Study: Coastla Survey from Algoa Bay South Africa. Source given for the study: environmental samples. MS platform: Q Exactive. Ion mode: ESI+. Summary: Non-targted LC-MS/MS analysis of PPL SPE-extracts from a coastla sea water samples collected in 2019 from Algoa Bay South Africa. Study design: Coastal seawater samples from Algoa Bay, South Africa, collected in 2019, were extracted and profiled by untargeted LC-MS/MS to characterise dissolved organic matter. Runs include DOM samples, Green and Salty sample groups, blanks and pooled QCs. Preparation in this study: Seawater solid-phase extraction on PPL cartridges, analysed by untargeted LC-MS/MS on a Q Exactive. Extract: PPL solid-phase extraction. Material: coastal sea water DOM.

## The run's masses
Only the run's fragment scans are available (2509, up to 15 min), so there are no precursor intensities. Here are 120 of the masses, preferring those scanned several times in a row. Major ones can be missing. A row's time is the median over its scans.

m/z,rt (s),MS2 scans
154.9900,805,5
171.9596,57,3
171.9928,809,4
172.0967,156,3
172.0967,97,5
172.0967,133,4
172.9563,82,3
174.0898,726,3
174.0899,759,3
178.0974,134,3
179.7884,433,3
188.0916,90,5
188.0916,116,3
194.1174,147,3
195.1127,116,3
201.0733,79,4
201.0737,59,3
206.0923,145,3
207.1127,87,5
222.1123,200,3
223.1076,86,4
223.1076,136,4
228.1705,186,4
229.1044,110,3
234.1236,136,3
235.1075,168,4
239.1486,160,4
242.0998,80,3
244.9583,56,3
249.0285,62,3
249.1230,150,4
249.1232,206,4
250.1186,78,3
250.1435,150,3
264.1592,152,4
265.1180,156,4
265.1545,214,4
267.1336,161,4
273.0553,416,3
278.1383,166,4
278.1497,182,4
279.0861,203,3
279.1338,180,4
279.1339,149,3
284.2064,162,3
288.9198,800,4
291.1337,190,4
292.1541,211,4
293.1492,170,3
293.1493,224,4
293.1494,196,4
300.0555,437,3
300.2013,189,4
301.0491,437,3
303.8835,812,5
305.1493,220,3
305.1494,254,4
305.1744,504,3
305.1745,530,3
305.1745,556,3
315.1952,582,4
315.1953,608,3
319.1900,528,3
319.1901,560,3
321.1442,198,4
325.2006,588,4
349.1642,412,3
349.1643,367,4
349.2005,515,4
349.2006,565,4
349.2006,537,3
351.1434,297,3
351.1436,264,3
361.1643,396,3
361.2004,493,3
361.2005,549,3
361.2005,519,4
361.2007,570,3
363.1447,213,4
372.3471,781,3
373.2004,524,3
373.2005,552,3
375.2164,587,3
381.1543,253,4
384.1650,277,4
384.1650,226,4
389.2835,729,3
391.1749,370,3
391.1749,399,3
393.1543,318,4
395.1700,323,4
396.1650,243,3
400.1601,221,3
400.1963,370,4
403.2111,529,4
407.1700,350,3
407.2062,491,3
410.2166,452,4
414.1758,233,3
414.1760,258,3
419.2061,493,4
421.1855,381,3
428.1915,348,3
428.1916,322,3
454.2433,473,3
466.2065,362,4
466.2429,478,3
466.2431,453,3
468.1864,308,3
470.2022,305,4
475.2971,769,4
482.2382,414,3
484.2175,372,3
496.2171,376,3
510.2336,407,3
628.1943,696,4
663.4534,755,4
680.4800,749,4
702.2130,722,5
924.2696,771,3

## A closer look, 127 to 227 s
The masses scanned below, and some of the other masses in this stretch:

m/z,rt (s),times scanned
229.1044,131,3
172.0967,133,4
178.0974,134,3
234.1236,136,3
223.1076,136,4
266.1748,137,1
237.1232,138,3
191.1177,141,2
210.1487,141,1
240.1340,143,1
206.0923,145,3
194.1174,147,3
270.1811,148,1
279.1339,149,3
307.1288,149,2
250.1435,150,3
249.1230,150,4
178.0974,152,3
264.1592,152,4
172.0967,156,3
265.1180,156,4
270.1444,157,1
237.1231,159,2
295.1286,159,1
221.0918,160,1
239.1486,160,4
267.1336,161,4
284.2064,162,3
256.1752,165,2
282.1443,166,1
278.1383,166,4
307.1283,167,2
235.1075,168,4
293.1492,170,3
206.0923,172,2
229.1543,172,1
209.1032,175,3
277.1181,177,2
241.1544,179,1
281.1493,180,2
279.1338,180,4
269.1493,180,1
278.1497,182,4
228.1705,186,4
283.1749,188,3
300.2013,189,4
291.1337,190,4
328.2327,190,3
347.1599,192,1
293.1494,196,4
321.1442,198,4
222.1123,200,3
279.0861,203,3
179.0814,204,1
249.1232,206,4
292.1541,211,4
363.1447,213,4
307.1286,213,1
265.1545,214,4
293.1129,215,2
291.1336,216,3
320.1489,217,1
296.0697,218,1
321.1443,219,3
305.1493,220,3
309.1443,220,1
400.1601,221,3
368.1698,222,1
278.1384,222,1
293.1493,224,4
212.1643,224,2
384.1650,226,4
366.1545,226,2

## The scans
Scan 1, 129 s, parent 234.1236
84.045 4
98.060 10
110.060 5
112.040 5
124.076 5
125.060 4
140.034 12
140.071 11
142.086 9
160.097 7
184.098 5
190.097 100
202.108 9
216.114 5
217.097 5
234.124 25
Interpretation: Ion formula probably C12H16N3O2+.
Peak formulas, by exact mass:
- 234.124 = C12H16N3O2+ precursor
- 217.097 = C12H13N2O2+ (NH3 lost)
- 190.097 = C10H12N3O+ (C2H4O lost)
- 142.086 = C7H12NO2+ (C5H4N2 lost)
- 140.071 = C7H10NO2+ (C5H6N2 lost)
- 125.060 = C7H9O2+
- 124.076 = C7H10NO+
- 112.040 = C5H6NO2+
- 110.060 = C6H8NO+
- 98.060 = C5H8NO+
- 84.045 = C4H6NO+

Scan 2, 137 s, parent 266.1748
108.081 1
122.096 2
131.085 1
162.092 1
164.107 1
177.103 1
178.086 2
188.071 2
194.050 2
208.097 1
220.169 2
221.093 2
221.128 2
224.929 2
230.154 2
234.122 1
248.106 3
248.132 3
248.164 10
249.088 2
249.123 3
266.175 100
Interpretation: Ion formula C15H24NO3+; adduct and structure open.
Peak formulas, by exact mass:
- 266.175 = C15H24NO3+ precursor
- 248.164 = C15H22NO2+ (H2O lost)
- 230.154 = C15H20NO+ (2 H2O lost)
- 220.169 = C14H22NO+ (CH2O2 lost)
- 208.097 = C11H14NO3+ (C4H10 lost)
- 178.086 = C10H12NO2+ (C5H12O lost)
- 164.107 = C10H14NO+
- 162.092 = C10H12NO+
- 131.085 = C10H11+
- 122.096 = C8H12N+
- 108.081 = C7H10N+

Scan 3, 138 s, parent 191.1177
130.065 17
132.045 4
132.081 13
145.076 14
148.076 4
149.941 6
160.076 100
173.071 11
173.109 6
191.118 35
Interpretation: Formula C11H14N2O, ion [M+H]+. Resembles alline (CN1CCC2(O)c3ccccc3NC12) but not peak for peak; possibly an isomer.
Peak formulas, by exact mass:
- 191.118 = C11H15N2O+ precursor
- 160.076 = C10H10NO+ (CH5N lost)
- 148.076 = C9H10NO+ (C2H5N lost)
- 132.081 = C9H10N+ (C2H5NO lost)
- 132.045 = C8H6NO+ (C3H9N lost)
- 130.065 = C9H8N+ (C2H7NO lost)

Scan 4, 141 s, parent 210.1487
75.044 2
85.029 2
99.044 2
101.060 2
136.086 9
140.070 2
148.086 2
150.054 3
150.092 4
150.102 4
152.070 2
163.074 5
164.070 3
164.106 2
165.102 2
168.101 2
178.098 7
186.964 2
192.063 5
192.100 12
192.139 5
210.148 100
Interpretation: Ion formula probably C12H20NO2+. Another ion of the same compound would help confirm this.

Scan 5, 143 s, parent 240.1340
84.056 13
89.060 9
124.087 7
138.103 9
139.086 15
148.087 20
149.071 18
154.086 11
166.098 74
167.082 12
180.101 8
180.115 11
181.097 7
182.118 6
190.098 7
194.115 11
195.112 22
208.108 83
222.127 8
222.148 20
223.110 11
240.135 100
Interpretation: C11H18N3O3+; most likely C11H17N3O3 as [M+H]+. No structure assigned.
Peak formulas, by exact mass:
- 240.135 = C11H18N3O3+ precursor
- 208.108 = C10H14N3O2+ (CH4O lost)
- 195.112 = C10H15N2O2+ (CH3NO lost)
- 190.098 = C10H12N3O+
- 182.118 = C10H16NO2+ (CH2N2O lost)
- 181.097 = C9H13N2O2+ (C2H5NO lost)
- 180.101 = C10H14NO2+ (CH4N2O lost)
- 167.082 = C8H11N2O2+ (C3H7NO lost)
- 166.098 = C8H12N3O+ (C3H6O2 lost)
- 154.086 = C8H12NO2+ (C3H6N2O lost)
- 149.071 = C8H9N2O+ (C3H9NO2 lost)
- 148.087 = C8H10N3+ (C3H8O3 lost)
- 139.086 = C7H11N2O+
- 138.103 = C7H12N3+
- 124.087 = C6H10N3+
- 84.056 = C3H6N3+

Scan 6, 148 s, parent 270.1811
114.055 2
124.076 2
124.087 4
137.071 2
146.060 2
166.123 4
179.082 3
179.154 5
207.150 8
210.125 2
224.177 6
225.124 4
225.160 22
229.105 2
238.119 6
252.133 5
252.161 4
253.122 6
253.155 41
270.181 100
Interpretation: Ion formula C13H24N3O3+; adduct and structure open.
Peak formulas, by exact mass:
- 270.181 = C13H24N3O3+ precursor
- 253.155 = C13H21N2O3+ (NH3 lost)
- 225.160 = C12H21N2O2+ (CH3NO lost)
- 225.124 = C11H17N2O3+ (C2H7N lost)
- 224.177 = C12H22N3O+ (CH2O2 lost)
- 207.150 = C12H19N2O+ (CH5NO2 lost)
- 179.154 = C11H19N2+ (C2H5NO3 lost)
- 166.123 = C10H16NO+
- 146.060 = C9H8NO+
- 137.071 = C7H9N2O+
- 124.087 = C6H10N3+
- 124.076 = C7H10NO+
- 114.055 = C5H8NO2+

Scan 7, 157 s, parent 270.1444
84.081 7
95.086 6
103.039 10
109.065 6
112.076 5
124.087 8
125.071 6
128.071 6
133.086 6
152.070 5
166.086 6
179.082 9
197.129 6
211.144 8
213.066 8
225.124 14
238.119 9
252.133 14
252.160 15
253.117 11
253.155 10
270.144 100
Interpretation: Ion formula probably C12H20N3O4+.
Peak formulas, by exact mass:
- 270.144 = C12H20N3O4+ precursor
- 238.119 = C11H16N3O3+ (CH4O lost)
- 225.124 = C11H17N2O3+ (CH3NO lost)
- 211.144 = C11H19N2O2+ (CHNO2 lost)
- 197.129 = C10H17N2O2+ (C2H3NO2 lost)
- 179.082 = C9H11N2O2+ (C3H9NO2 lost)
- 166.086 = C9H12NO2+
- 152.070 = C8H10NO2+
- 128.071 = C6H10NO2+
- 125.071 = C6H9N2O+
- 124.087 = C6H10N3+
- 112.076 = C6H10NO+
- 109.065 = C7H9O+
- 103.039 = C4H7O3+
- 95.086 = C7H11+
- 84.081 = C5H10N+

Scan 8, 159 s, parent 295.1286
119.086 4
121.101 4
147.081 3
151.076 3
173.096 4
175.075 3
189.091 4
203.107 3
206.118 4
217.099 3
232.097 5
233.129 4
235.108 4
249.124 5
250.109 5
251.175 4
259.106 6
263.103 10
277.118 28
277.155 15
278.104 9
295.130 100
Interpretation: Ion formula C14H19N2O5+; adduct and structure open.
Peak formulas, by exact mass:
- 295.130 = C14H19N2O5+ precursor
- 277.118 = C14H17N2O4+ (H2O lost)
- 263.103 = C13H15N2O4+ (CH4O lost)
- 249.124 = C13H17N2O3+ (CH2O2 lost)
- 235.108 = C12H15N2O3+ (C2H4O2 lost)
- 233.129 = C13H17N2O2+ (CH2O3 lost)
- 232.097 = C13H14NO3+ (CH5NO2 lost)
- 206.118 = C12H16NO2+ (C2H3NO3 lost)
- 203.107 = C13H15O2+ (CH4N2O3 lost)
- 189.091 = C12H13O2+
- 175.075 = C11H11O2+
- 151.076 = C9H11O2+
- 147.081 = C10H11O+
- 119.086 = C9H11+

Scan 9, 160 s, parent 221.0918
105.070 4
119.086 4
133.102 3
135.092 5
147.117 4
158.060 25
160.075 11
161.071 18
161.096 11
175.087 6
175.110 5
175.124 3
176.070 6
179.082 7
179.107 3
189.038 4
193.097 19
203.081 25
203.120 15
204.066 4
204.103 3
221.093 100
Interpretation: C11H13N2O3+; most likely C11H12N2O3 as [M+H]+. No structure assigned.
Peak formulas, by exact mass:
- 221.093 = C11H13N2O3+ precursor
- 204.066 = C11H10NO3+ (NH3 lost)
- 203.081 = C11H11N2O2+ (H2O lost)
- 193.097 = C10H13N2O2+ (CO lost)
- 179.082 = C9H11N2O2+ (C2H2O lost)
- 175.087 = C10H11N2O+ (CH2O2 lost)
- 161.071 = C9H9N2O+ (C2H4O2 lost)
- 160.075 = C10H10NO+ (CH3NO2 lost)
- 158.060 = C10H8NO+ (CH5NO2 lost)
- 119.086 = C9H11+
- 105.070 = C8H9+
Candidates for C11H12N2O3 [M+H]+, with the chance of each:
- 16% 5-hydroxy-l-tryptophan, NC(Cc1c[nH]c2ccc(O)cc12)C(=O)O
- 3% 3-(2-amino-7-hydroxy-1H-indol-3-yl)propanoic acid, Nc1[nH]c2c(O)cccc2c1CCC(=O)O
- 3% 3-(2-amino-5-hydroxy-1H-indol-3-yl)propanoic acid, Nc1[nH]c2ccc(O)cc2c1CCC(=O)O
- 78% none of these

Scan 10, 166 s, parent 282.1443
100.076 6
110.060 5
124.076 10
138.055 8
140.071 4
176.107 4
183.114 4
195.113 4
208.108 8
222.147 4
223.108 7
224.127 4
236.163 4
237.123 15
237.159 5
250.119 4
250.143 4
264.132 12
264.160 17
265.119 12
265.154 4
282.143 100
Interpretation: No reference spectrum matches. No formula scored well. Losses from the precursor: CH4O to 250.119, CH3NO to 237.123. Fragments with one fitting formula: 140.071 C7H10NO2+, 138.055 C7H8NO2+, 124.076 C7H10NO+, 110.060 C6H8NO+, 100.076 C5H10NO+.

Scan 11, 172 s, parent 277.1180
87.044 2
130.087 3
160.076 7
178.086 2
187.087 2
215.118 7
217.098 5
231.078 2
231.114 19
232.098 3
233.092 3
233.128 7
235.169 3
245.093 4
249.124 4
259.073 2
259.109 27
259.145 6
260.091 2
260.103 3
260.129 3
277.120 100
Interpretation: Ion formula C14H17N2O4+; adduct and structure open.
Peak formulas, by exact mass:
- 277.120 = C14H17N2O4+ precursor
- 260.091 = C14H14NO4+ (NH3 lost)
- 259.109 = C14H15N2O3+ (H2O lost)
- 249.124 = C13H17N2O3+ (CO lost)
- 245.093 = C13H13N2O3+ (CH4O lost)
- 233.128 = C13H17N2O2+ (CO2 lost)
- 233.092 = C12H13N2O3+ (C2H4O lost)
- 232.098 = C13H14NO3+ (CH3NO lost)
- 231.114 = C13H15N2O2+ (CH2O2 lost)
- 217.098 = C12H13N2O2+ (C2H4O2 lost)
- 215.118 = C13H15N2O+ (CH2O3 lost)
- 187.087 = C11H11N2O+ (C3H6O3 lost)
- 178.086 = C10H12NO2+ (C4H5NO2 lost)
- 160.076 = C10H10NO+
- 130.087 = C6H12NO2+
- 87.044 = C4H7O2+

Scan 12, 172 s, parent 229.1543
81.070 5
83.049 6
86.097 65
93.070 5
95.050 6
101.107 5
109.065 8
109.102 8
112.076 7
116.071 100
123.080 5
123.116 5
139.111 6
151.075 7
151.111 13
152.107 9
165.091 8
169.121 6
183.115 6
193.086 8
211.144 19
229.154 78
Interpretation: C11H21N2O3+; most likely C11H20N2O3 as [M+H]+. No structure assigned. Class: Carboxylic acids and derivatives.
Peak formulas, by exact mass:
- 229.154 = C11H21N2O3+ precursor
- 211.144 = C11H19N2O2+ (H2O lost)
- 165.091 = C10H13O2+
- 152.107 = C9H14NO+ (C2H7NO2 lost)
- 151.111 = C10H15O+ (CH6N2O2 lost)
- 151.075 = C9H11O2+
- 139.111 = C9H15O+ (C2H6N2O2 lost)
- 123.116 = C9H15+
- 116.071 = C5H10NO2+
- 112.076 = C6H10NO+
- 109.102 = C8H13+
- 109.065 = C7H9O+
- 101.107 = C5H13N2+
- 95.050 = C6H7O+
- 93.070 = C7H9+
- 86.097 = C5H12N+
- 83.049 = C5H7O+
- 81.070 = C6H9+
Candidates for C11H20N2O3 [M+H]+, with the chance of each:
- 15% Leucylproline, CC(C)CC(N)C(=O)N1CCCC1C(=O)O
- 6% H-Ile-Pro-OH, CCC(C)C(N)C(=O)N1CCCC1C(=O)O
- 79% none of these

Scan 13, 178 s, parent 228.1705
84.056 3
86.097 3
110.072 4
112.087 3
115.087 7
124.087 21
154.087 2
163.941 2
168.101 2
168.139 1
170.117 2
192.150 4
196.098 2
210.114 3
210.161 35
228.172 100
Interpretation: Ion formula C11H22N3O2+; adduct and structure open.
Peak formulas, by exact mass:
- 228.172 = C11H22N3O2+ precursor
- 210.161 = C11H20N3O+ (H2O lost)
- 192.150 = C11H18N3+ (2 H2O lost)
- 170.117 = C9H16NO2+ (C2H6N2 lost)
- 168.139 = C10H18NO+ (CH4N2O lost)
- 154.087 = C8H12NO2+ (C3H10N2 lost)
- 124.087 = C6H10N3+
- 115.087 = C5H11N2O+
- 112.087 = C5H10N3+
- 110.072 = C5H8N3+
- 86.097 = C5H12N+
- 84.056 = C3H6N3+

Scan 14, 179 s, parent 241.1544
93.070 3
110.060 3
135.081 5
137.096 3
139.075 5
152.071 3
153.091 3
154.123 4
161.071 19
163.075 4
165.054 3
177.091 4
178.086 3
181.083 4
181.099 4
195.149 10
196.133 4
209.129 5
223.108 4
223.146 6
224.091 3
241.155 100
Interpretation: Ion formula C12H21N2O3+; adduct and structure open.
Peak formulas, by exact mass:
- 241.155 = C12H21N2O3+ precursor
- 209.129 = C11H17N2O2+ (CH4O lost)
- 196.133 = C11H18NO2+ (CH3NO lost)
- 195.149 = C11H19N2O+ (CH2O2 lost)
- 178.086 = C10H12NO2+
- 177.091 = C11H13O2+
- 161.071 = C9H9N2O+
- 154.123 = C9H16NO+ (C3H5NO2 lost)
- 153.091 = C9H13O2+ (C3H8N2O lost)
- 152.071 = C8H10NO2+ (C4H11NO lost)
- 139.075 = C8H11O2+
- 137.096 = C9H13O+
- 110.060 = C6H8NO+
- 93.070 = C7H9+

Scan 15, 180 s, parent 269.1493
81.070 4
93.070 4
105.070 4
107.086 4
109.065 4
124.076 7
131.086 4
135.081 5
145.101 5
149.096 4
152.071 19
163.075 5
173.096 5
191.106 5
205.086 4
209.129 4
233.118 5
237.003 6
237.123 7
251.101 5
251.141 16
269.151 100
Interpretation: Ion formula probably C13H21N2O4+.
Peak formulas, by exact mass:
- 269.151 = C13H21N2O4+ precursor
- 237.123 = C12H17N2O3+ (CH4O lost)
- 209.129 = C11H17N2O2+ (C2H4O2 lost)
- 205.086 = C12H13O3+
- 191.106 = C12H15O2+ (CH6N2O2 lost)
- 163.075 = C10H11O2+
- 152.071 = C8H10NO2+
- 131.086 = C10H11+
- 124.076 = C7H10NO+
- 109.065 = C7H9O+
- 107.086 = C8H11+
- 105.070 = C8H9+
- 93.070 = C7H9+
- 81.070 = C6H9+

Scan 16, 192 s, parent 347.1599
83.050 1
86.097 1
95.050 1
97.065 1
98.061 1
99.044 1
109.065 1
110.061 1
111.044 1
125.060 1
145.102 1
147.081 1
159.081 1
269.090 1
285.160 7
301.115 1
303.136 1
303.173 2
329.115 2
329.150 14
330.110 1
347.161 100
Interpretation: Level 4: C18H22N2O5 | [M+H]+.
Peak formulas, by exact mass:
- 347.161 = C18H23N2O5+ precursor
- 329.150 = C18H21N2O4+ (H2O lost)
- 285.160 = C17H21N2O2+ (CH2O3 lost)
- 159.081 = C11H11O+
- 147.081 = C10H11O+
- 125.060 = C7H9O2+
- 111.044 = C6H7O2+
- 110.061 = C6H8NO+
- 109.065 = C7H9O+
- 99.044 = C5H7O2+
- 98.061 = C5H8NO+
- 97.065 = C6H9O+
- 95.050 = C6H7O+
- 86.097 = C5H12N+
- 83.050 = C5H7O+

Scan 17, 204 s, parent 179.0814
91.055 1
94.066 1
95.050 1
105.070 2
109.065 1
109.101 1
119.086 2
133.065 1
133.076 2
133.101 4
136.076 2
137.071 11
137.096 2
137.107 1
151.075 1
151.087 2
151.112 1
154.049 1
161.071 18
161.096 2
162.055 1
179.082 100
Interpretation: Ion formula C9H11N2O2+; adduct and structure open.
Peak formulas, by exact mass:
- 179.082 = C9H11N2O2+ precursor
- 162.055 = C9H8NO2+ (NH3 lost)
- 161.071 = C9H9N2O+ (H2O lost)
- 151.087 = C8H11N2O+ (CO lost)
- 137.071 = C7H9N2O+ (C2H2O lost)
- 136.076 = C8H10NO+ (HNCO lost)
- 133.076 = C8H9N2+ (CH2O2 lost)
- 109.065 = C7H9O+ (C2H2N2O lost)
- 105.070 = C8H9+ (CH2N2O2 lost)
- 95.050 = C6H7O+ (C3H4N2O lost)
- 94.066 = C6H8N+ (C3H3NO2 lost)
- 91.055 = C7H7+ (C2H4N2O2 lost)

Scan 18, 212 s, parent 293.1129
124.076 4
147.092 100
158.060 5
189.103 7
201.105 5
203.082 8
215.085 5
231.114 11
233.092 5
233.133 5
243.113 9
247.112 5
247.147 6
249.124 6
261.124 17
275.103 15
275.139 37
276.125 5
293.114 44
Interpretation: C14H17N2O5+; most likely C14H16N2O5 as [M+H]+. No structure assigned.
Peak formulas, by exact mass:
- 293.114 = C14H17N2O5+ precursor
- 275.103 = C14H15N2O4+ (H2O lost)
- 249.124 = C13H17N2O3+ (CO2 lost)
- 233.092 = C12H13N2O3+ (C2H4O2 lost)
- 231.114 = C13H15N2O2+ (CH2O3 lost)
- 203.082 = C11H11N2O2+ (C3H6O3 lost)
- 158.060 = C10H8NO+
- 147.092 = C9H11N2+
- 124.076 = C7H10NO+

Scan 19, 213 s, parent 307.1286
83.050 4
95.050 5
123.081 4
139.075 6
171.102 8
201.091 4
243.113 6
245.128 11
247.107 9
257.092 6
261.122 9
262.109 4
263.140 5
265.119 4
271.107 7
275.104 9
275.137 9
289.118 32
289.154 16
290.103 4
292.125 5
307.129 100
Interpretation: Ion formula C15H19N2O5+; adduct and structure open.
Peak formulas, by exact mass:
- 307.129 = C15H19N2O5+ precursor
- 290.103 = C15H16NO5+ (NH3 lost)
- 289.118 = C15H17N2O4+ (H2O lost)
- 265.119 = C13H17N2O4+ (C2H2O lost)
- 263.140 = C14H19N2O3+ (CO2 lost)
- 257.092 = C14H13N2O3+
- 245.128 = C14H17N2O2+ (CH2O3 lost)
- 243.113 = C14H15N2O2+ (CH2O2 + H2O lost)
- 201.091 = C13H13O2+
- 171.102 = C9H15O3+
- 139.075 = C8H11O2+
- 95.050 = C6H7O+
- 83.050 = C5H7O+

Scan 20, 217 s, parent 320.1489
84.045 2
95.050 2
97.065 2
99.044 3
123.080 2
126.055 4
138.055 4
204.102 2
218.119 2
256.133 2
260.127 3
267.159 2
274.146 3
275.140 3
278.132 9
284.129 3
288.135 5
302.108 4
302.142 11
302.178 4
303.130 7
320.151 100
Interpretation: Ion formula C17H22NO5+; adduct and structure open.
Peak formulas, by exact mass:
- 320.151 = C17H22NO5+ precursor
- 284.129 = C17H18NO3+ (2 H2O lost)
- 260.127 = C15H18NO3+ (C2H4O2 lost)
- 256.133 = C16H18NO2+ (CH2O2 + H2O lost)
- 218.119 = C13H16NO2+
- 204.102 = C12H14NO2+
- 138.055 = C7H8NO2+
- 126.055 = C6H8NO2+
- 99.044 = C5H7O2+
- 97.065 = C6H9O+
- 95.050 = C6H7O+
- 84.045 = C4H6NO+

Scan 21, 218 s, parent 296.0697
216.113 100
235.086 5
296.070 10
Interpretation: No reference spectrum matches. Ranked ion formulas (unconfirmed): C12H14N3O4S+ 0.43. Losses from the precursor: SO3 to 216.113.

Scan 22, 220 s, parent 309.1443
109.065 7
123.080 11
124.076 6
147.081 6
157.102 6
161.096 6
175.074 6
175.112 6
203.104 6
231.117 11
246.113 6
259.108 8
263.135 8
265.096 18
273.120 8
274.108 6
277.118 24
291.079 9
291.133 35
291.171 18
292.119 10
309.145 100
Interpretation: Ion formula C15H21N2O5+; adduct and structure open. This scan alone may not settle the call.
Peak formulas, by exact mass:
- 309.145 = C15H21N2O5+ precursor
- 292.119 = C15H18NO5+ (NH3 lost)
- 291.133 = C15H19N2O4+ (H2O lost)
- 277.118 = C14H17N2O4+ (CH4O lost)
- 274.108 = C15H16NO4+ (H2O + NH3 lost)
- 259.108 = C14H15N2O3+
- 246.113 = C14H16NO3+ (CH5NO2 lost)
- 175.112 = C12H15O+
- 147.081 = C10H11O+
- 124.076 = C7H10NO+
- 109.065 = C7H9O+

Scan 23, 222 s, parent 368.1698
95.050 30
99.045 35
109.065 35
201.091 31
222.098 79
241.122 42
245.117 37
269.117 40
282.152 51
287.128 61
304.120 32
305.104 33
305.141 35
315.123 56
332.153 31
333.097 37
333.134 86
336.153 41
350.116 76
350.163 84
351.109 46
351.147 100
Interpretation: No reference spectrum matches. No formula scored well. Fragments with one fitting formula: 109.065 C7H9O+, 99.045 C5H7O2+, 95.050 C6H7O+.

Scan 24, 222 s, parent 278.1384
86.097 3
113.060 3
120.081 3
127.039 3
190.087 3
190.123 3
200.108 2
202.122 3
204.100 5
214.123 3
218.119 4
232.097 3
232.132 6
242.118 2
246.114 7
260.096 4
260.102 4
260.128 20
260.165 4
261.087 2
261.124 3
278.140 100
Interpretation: Ion formula C15H20NO4+; adduct and structure open.
Peak formulas, by exact mass:
- 278.140 = C15H20NO4+ precursor
- 260.128 = C15H18NO3+ (H2O lost)
- 242.118 = C15H16NO2+ (2 H2O lost)
- 232.097 = C13H14NO3+ (C2H6O lost)
- 214.123 = C14H16NO+ (CH2O2 + H2O lost)
- 202.122 = C13H16NO+ (C2H4O3 lost)
- 200.108 = C13H14NO+ (C2H6O3 lost)
- 190.123 = C12H16NO+ (C3H4O3 lost)
- 190.087 = C11H12NO2+ (C4H8O2 lost)
- 127.039 = C6H7O3+
- 120.081 = C8H10N+
- 113.060 = C6H9O2+
- 86.097 = C5H12N+

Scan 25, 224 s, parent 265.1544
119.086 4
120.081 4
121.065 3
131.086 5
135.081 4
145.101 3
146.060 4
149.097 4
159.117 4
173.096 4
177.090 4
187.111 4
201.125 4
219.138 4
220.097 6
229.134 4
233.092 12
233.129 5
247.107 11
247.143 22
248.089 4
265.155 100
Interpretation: Ion formula probably C14H21N2O3+.
Peak formulas, by exact mass:
- 265.155 = C14H21N2O3+ precursor
- 233.129 = C13H17N2O2+ (CH4O lost)
- 229.134 = C14H17N2O+ (2 H2O lost)
- 220.097 = C12H14NO3+ (C2H7N lost)
- 187.111 = C13H15O+ (CH6N2O2 lost)
- 146.060 = C9H8NO+
- 131.086 = C10H11+
- 121.065 = C8H9O+
- 120.081 = C8H10N+
- 119.086 = C9H11+

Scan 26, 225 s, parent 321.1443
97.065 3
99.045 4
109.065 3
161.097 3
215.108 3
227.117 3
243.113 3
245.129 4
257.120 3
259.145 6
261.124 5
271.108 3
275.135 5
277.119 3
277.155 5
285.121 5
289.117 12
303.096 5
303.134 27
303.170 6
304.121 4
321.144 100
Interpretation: Ion formula C16H21N2O5+; adduct and structure open. This scan alone may not settle the call.
Peak formulas, by exact mass:
- 321.144 = C16H21N2O5+ precursor
- 303.134 = C16H19N2O4+ (H2O lost)
- 277.155 = C15H21N2O3+ (CO2 lost)
- 277.119 = C14H17N2O4+ (C2H4O lost)
- 271.108 = C15H15N2O3+
- 261.124 = C14H17N2O3+ (C2H4O2 lost)
- 259.145 = C15H19N2O2+ (CH2O3 lost)
- 245.129 = C14H17N2O2+ (C2H4O3 lost)
- 243.113 = C14H15N2O2+ (C2H6O3 lost)
- 227.117 = C14H15N2O+ (C2H6O4 lost)
- 215.108 = C14H15O2+
- 109.065 = C7H9O+
- 99.045 = C5H7O2+
- 97.065 = C6H9O+

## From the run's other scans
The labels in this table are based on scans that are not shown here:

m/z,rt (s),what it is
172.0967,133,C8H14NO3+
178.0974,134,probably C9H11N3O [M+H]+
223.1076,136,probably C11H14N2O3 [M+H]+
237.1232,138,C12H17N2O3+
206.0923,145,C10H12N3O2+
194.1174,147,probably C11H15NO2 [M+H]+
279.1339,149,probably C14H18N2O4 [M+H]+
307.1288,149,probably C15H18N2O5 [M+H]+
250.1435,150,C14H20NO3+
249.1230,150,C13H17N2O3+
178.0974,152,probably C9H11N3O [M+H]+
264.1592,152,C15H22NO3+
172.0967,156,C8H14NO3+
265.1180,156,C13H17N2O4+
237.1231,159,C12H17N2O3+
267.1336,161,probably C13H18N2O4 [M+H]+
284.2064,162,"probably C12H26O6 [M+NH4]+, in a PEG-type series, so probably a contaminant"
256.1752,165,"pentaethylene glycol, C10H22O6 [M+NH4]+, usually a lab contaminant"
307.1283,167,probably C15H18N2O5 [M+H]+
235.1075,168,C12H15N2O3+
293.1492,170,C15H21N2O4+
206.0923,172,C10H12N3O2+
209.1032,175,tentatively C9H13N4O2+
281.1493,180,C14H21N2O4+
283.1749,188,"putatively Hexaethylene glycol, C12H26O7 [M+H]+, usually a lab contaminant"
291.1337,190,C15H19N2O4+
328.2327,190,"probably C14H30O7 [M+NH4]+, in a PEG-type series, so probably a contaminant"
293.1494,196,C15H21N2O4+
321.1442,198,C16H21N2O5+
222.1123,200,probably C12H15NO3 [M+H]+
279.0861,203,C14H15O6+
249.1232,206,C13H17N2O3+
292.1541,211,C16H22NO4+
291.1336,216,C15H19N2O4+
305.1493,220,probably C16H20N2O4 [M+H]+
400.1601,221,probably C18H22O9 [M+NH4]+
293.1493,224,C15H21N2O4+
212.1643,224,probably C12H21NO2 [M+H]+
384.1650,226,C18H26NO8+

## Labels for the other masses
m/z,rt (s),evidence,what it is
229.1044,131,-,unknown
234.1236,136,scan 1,tentatively C12H16N3O2+
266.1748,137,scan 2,C15H24NO3+
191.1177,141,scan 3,"tentatively alline or an isomer, C11H14N2O [M+H]+"
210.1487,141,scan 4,tentatively C12H20NO2+
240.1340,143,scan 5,probably C11H17N3O3 [M+H]+
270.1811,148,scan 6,C13H24N3O3+
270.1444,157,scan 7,tentatively C12H20N3O4+
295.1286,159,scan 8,C14H19N2O5+
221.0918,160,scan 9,probably C11H12N2O3 [M+H]+
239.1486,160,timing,"probably [M+H]+ of the molecule that gives 256.1752 (pentaethylene glycol), usually a lab contaminant"
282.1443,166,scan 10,unknown
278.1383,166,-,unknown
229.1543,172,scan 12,probably C11H20N2O3 [M+H]+
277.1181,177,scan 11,C14H17N2O4+
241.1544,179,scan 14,C12H21N2O3+
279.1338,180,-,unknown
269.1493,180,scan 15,tentatively C13H21N2O4+
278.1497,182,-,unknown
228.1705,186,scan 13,C11H22N3O2+
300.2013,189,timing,"probably [M+NH4]+ of the molecule that gives 283.1749 (putatively Hexaethylene glycol), usually a lab contaminant"
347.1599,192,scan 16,probably C18H22N2O5 [M+H]+
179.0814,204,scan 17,C9H11N2O2+
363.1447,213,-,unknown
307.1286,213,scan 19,C15H19N2O5+
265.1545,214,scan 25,tentatively C14H21N2O3+
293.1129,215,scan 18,probably C14H16N2O5 [M+H]+
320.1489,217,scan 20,C17H22NO5+
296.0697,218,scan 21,unknown
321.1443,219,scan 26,probably C16H21N2O5+
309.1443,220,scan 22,probably C15H21N2O5+
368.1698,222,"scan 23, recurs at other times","unknown (perhaps background, or a peak's tail)"
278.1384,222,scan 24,C15H20NO4+
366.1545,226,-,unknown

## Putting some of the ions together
- At 165 s, 2 masses probably come from one molecule, pentaethylene glycol (C10H22O6), usually a lab contaminant: 256.1752 [M+NH4]+ and 239.1486 [M+H]+.
- At 188 s, 2 masses probably come from one molecule, putatively Hexaethylene glycol (C12H26O7), usually a lab contaminant: 283.1749 [M+H]+ and 300.2013 [M+NH4]+.